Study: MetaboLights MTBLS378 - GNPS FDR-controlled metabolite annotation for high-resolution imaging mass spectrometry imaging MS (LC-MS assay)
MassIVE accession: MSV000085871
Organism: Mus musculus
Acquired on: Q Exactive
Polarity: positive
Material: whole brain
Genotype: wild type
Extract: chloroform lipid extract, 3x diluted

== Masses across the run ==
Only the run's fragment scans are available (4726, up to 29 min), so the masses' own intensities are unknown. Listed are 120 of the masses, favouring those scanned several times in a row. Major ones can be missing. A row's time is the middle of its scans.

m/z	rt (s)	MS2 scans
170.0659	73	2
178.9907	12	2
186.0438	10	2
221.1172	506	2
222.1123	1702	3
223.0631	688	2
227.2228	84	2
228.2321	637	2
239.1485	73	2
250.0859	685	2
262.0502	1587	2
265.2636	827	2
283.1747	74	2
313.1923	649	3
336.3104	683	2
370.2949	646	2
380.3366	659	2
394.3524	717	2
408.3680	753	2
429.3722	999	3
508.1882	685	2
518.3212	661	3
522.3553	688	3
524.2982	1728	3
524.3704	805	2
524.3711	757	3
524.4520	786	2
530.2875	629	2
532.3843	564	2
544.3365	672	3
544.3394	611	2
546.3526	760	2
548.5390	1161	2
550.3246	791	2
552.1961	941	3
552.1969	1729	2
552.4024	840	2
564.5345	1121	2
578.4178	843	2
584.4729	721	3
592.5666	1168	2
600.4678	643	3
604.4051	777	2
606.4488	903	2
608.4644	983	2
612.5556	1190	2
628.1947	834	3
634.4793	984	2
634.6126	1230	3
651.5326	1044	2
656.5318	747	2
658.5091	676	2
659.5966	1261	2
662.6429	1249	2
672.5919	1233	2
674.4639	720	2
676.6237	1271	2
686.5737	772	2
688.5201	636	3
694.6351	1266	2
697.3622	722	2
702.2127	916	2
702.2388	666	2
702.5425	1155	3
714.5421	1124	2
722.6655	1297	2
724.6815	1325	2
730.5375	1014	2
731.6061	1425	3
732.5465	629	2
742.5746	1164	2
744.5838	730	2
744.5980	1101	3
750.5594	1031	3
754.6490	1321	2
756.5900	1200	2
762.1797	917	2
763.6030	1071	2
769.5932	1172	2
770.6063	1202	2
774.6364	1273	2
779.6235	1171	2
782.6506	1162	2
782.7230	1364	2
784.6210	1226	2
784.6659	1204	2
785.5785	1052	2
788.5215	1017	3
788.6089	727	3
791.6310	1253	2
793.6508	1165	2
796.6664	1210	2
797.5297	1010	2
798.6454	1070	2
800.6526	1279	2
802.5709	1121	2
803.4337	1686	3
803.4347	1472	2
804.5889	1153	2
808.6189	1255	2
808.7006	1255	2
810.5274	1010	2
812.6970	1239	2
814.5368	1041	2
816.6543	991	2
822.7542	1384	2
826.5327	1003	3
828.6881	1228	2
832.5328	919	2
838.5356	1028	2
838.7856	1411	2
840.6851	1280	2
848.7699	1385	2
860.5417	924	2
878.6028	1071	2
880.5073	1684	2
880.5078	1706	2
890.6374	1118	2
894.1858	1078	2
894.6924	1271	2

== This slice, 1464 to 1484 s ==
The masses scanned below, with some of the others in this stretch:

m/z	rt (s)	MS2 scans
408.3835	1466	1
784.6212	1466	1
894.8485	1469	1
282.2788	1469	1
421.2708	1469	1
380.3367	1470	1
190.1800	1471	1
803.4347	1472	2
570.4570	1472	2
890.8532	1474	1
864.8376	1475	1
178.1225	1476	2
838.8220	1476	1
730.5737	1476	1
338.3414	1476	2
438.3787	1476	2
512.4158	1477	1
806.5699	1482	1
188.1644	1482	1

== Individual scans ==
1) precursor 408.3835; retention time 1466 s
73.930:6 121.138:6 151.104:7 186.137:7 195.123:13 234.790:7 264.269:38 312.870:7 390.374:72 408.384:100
Ion formula C26H50NO2+; adduct and structure open. This scan alone may not settle the call.
Annotated peaks: 264.269 = C18H34N+ loss of C8H16O2; 390.374 = C26H48NO+ loss of H2O; 408.384 = precursor

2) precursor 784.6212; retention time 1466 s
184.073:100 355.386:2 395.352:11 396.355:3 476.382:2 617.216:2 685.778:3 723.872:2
Best ion formula, uncertain: C45H87NO7P+. Class: Glycerophospholipids.
Annotated peaks: 395.352 = C25H47O3+

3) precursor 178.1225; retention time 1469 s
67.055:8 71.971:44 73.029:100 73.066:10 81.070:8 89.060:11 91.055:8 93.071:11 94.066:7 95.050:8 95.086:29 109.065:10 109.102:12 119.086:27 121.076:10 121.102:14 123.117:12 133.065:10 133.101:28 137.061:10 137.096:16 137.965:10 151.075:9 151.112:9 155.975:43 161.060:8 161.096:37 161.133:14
Best ion formula, uncertain: C11H16NO+. Possibly formed in the source. Some main peaks are unassigned, so the spectrum may be mixed.

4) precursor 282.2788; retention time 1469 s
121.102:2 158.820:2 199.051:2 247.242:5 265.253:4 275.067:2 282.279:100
Ion formula C18H36NO+; adduct and structure open. Possibly formed in the source.
Annotated peaks: 121.102 = C9H13+; 247.242 = C18H31+ loss of H2O + NH3; 265.253 = C18H33O+ loss of NH3; 282.279 = precursor

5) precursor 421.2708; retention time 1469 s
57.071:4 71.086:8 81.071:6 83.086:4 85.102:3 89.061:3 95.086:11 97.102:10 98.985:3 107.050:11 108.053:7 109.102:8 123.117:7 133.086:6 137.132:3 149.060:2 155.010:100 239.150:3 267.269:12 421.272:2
Best ion formula, uncertain: C21H42O6P+.
Annotated peaks: 71.086 = C5H11+; 81.071 = C6H9+; 95.086 = C7H11+; 97.102 = C7H13+; 107.050 = C7H7O+; 109.102 = C8H13+; 123.117 = C9H15+; 155.010 = C3H8O5P+; 267.269 = C18H35O+ loss of C3H7O5P; 421.272 = precursor
Candidates for C21H41O6P [M+H]+, with the chance of each: CPA(18:0/0:0), CCCCCCCCCCCCCCCCCC(=O)OCC1COP(=O)(O)O1, p=0.23; none of these, p=0.77

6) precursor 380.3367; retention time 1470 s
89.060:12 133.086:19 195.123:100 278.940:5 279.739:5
[M+NH4]+ of C20H42O5; a weak lead is 3,6,9,12-Tetraoxatetracosan-1-ol, CCCCCCCCCCCCOCCOCCOCCOCCO or something close to it. Class: Organooxygen compounds.
Annotated peaks: 195.123 = C8H19O5+ loss of C12H27N

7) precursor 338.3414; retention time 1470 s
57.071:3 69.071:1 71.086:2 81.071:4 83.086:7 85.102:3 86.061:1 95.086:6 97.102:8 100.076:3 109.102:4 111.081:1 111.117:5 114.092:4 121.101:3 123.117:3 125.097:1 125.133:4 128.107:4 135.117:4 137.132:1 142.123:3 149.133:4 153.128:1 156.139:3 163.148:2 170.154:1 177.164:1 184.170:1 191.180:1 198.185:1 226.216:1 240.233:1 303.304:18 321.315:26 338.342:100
C22H44NO+; most likely C22H43NO as [M+H]+. No structure assigned. Class: Fatty Acyls.
Annotated peaks: 57.071 = C4H9+; 71.086 = C5H11+; 81.071 = C6H9+; 83.086 = C6H11+; 85.102 = C6H13+; 95.086 = C7H11+; 97.102 = C7H13+; 100.076 = C5H10NO+; 109.102 = C8H13+; 111.081 = C7H11O+; 111.117 = C8H15+; 114.092 = C6H12NO+; 121.101 = C9H13+; 123.117 = C9H15+; 125.097 = C8H13O+; 125.133 = C9H17+; 128.107 = C7H14NO+; 135.117 = C10H15+; 137.132 = C10H17+; 142.123 = C8H16NO+ loss of C14H28; 149.133 = C11H17+; 156.139 = C9H18NO+ loss of C13H26; 163.148 = C12H19+; 170.154 = C10H20NO+ loss of C12H24; 184.170 = C11H22NO+ loss of C11H22; 198.185 = C12H24NO+ loss of C10H20; 226.216 = C14H28NO+ loss of C8H16; 240.233 = C15H30NO+ loss of C7H14; 303.304 = C22H39+ loss of H2O + NH3; 321.315 = C22H41O+ loss of NH3; 338.342 = precursor

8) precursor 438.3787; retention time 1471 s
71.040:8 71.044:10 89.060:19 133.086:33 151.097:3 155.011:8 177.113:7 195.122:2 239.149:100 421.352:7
C23H52NO6+; most likely C23H48O6 as [M+NH4]+. No structure assigned.
Annotated peaks: 239.149 = C10H23O6+ loss of C13H29N; 421.352 = C23H49O6+ loss of NH3
Candidates for C23H48O6 [M+NH4]+, with the chance of each: 2-[2-[2-[2-(2-tridecoxyethoxy)ethoxy]ethoxy]ethoxy]ethanol, CCCCCCCCCCCCCOCCOCCOCCOCCOCCO, p=0.22; CCCCCCCCCCCC(C)OCCOCCOCCOCCOCCO (in silico), p=0.05; none of these, p=0.73

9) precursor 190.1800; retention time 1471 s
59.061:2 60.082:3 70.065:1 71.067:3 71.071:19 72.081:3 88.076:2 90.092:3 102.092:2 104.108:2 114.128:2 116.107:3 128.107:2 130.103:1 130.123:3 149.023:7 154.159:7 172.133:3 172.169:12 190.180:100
Best ion formula, uncertain: C10H24NO2+.
Annotated peaks: 60.082 = C3H10N+ loss of C7H14O2; 70.065 = C4H8N+; 72.081 = C4H10N+ loss of C6H14O2; 88.076 = C4H10NO+ loss of C6H14O; 90.092 = C4H12NO+ loss of C6H12O; 102.092 = C5H12NO+ loss of C5H12O; 104.108 = C5H14NO+ loss of C5H10O; 114.128 = C7H16N+ loss of C3H8O2; 116.107 = C6H14NO+ loss of C4H10O; 128.107 = C7H14NO+; 130.123 = C7H16NO+ loss of C3H8O; 154.159 = C10H20N+ loss of 2 H2O; 172.169 = C10H22NO+ loss of H2O; 190.180 = precursor

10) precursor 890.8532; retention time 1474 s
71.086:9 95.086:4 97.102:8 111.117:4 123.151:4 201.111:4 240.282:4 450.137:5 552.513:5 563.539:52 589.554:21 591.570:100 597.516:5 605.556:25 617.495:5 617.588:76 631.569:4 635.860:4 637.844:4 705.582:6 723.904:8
Best ion formula, uncertain: C57H112NO5+.
Annotated peaks: 71.086 = C5H11+; 95.086 = C7H11+; 97.102 = C7H13+; 563.539 = C37H71O3+; 589.554 = C39H73O3+; 591.570 = C39H75O3+; 617.588 = C41H77O3+

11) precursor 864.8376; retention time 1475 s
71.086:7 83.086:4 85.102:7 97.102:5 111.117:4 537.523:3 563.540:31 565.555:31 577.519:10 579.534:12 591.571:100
C55H110NO5+; most likely C55H106O5 as [M+NH4]+. No structure assigned. Class: Glycerolipids.
Annotated peaks: 71.086 = C5H11+; 85.102 = C6H13+; 97.102 = C7H13+; 563.540 = C37H71O3+; 565.555 = C37H73O3+; 579.534 = C37H71O4+; 591.571 = C39H75O3+

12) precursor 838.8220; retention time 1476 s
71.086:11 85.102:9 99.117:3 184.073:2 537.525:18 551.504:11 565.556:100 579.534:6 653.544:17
C53H108NO5+; most likely C53H104O5 as [M+NH4]+. No structure assigned. Class: Glycerolipids.
Annotated peaks: 71.086 = C5H11+; 85.102 = C6H13+; 537.525 = C35H69O3+; 565.556 = C37H73O3+

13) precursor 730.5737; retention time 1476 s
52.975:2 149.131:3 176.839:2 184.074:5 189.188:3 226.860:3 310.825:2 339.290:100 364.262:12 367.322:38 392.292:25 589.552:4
Ion formula C41H81NO7P+; adduct and structure open. Class: Glycerophospholipids.
Annotated peaks: 339.290 = C21H39O3+; 367.322 = C23H43O3+; 392.292 = C20H43NO4P+

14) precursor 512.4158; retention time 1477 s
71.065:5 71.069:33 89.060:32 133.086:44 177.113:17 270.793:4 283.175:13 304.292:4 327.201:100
C26H58NO8+; most likely C26H54O8 as [M+NH4]+. No structure assigned. Class: Organooxygen compounds.
Annotated peaks: 89.060 = C4H9O2+; 133.086 = C6H13O3+; 177.113 = C8H17O4+; 283.175 = C12H27O7+; 327.201 = C14H31O8+ loss of C12H27N
Candidates for C26H54O8 [M+NH4]+, with the chance of each: Dodecylheptaglycol, CCCCCCCCCCCCOCCOCCOCCOCCOCCOCCOCCO, p=0.18; CCCCCCCCCCC(C)OCCOCCOCCOCCOCCOCCOCCO (in silico), p=0.07; CCCCCCCC(CCCC)OCCOCCOCCOCCOCCOCCOCCO, p=0.06; none of these, p=0.69

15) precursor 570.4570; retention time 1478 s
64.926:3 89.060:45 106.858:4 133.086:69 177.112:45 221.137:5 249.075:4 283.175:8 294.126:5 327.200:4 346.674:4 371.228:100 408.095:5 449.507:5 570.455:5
C29H64NO9+; most likely C29H60O9 as [M+NH4]+. No structure assigned.
Annotated peaks: 89.060 = C4H9O2+; 133.086 = C6H13O3+; 177.112 = C8H17O4+; 283.175 = C12H27O7+; 327.200 = C14H31O8+; 371.228 = C16H35O9+ loss of C13H29N; 570.455 = precursor
Candidates for C29H60O9 [M+NH4]+, with the chance of each: CCCCCCCCCCCC(C)OCCOCCOCCOCCOCCOCCOCCOCCO, p=0.23; CCCCCCCCCCCCCOCCOCCOCCOCCOCCOCCOCCOCCO, p=0.06; CCCCCCC(CCCCCC)OCCOCCOCCOCCOCCOCCOCCOCCO (in silico), p=0.03; none of these, p=0.68

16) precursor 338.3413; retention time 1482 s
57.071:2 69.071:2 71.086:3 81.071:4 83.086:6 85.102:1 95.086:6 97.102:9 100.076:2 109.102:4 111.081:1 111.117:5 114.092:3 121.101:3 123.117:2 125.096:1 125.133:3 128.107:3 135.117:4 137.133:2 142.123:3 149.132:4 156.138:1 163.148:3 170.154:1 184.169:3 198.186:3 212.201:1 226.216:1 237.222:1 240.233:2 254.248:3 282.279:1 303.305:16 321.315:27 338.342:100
C22H44NO+; most likely C22H43NO as [M+H]+. No structure assigned. Class: Fatty Acyls.
Annotated peaks: 57.071 = C4H9+; 69.071 = C5H9+; 71.086 = C5H11+; 81.071 = C6H9+; 83.086 = C6H11+; 85.102 = C6H13+; 95.086 = C7H11+; 97.102 = C7H13+; 100.076 = C5H10NO+; 109.102 = C8H13+; 111.081 = C7H11O+; 111.117 = C8H15+; 114.092 = C6H12NO+; 121.101 = C9H13+; 123.117 = C9H15+; 125.096 = C8H13O+; 125.133 = C9H17+; 128.107 = C7H14NO+; 135.117 = C10H15+; 137.133 = C10H17+; 142.123 = C8H16NO+ loss of C14H28; 149.132 = C11H17+; 156.138 = C9H18NO+ loss of C13H26; 163.148 = C12H19+; 170.154 = C10H20NO+ loss of C12H24; 184.169 = C11H22NO+ loss of C11H22; 198.186 = C12H24NO+ loss of C10H20; 212.201 = C13H26NO+ loss of C9H18; 226.216 = C14H28NO+ loss of C8H16; 240.233 = C15H30NO+ loss of C7H14; 254.248 = C16H32NO+ loss of C6H12; 282.279 = C18H36NO+ loss of C4H8; 303.305 = C22H39+ loss of H2O + NH3; 321.315 = C22H41O+ loss of NH3; 338.342 = precursor

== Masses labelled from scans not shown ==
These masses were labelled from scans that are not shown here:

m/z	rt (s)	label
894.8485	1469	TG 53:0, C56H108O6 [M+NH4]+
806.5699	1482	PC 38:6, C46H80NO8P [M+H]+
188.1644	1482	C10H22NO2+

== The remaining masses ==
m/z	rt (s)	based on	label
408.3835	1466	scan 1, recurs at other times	probably C26H50NO2+ (perhaps background, or a peak's tail)
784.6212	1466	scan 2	tentatively C45H87NO7P+
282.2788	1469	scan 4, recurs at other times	C18H36NO+ (perhaps background, or a peak's tail)
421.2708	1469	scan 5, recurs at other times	tentatively C21H42O6P+ (perhaps background, or a peak's tail)
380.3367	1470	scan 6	tentatively 3,6,9,12-Tetraoxatetracosan-1-ol or an isomer, C20H42O5 [M+NH4]+, usually a lab contaminant
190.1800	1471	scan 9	tentatively C10H24NO2+
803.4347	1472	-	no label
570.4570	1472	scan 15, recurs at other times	probably C29H60O9 [M+NH4]+ (perhaps background, or a peak's tail)
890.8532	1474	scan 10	tentatively C57H112NO5+
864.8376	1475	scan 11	probably C55H106O5 [M+NH4]+
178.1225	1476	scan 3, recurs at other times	tentatively C11H16NO+ (the spectrum may be mixed) (perhaps background, or a peak's tail)
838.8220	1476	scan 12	probably C53H104O5 [M+NH4]+
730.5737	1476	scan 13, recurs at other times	C41H81NO7P+ (perhaps background, or a peak's tail)
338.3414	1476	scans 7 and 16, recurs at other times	probably C22H43NO [M+H]+ (perhaps background, or a peak's tail)
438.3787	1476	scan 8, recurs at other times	probably C23H48O6 [M+NH4]+ (perhaps background, or a peak's tail)
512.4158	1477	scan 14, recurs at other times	probably C26H54O8 [M+NH4]+ (perhaps background, or a peak's tail)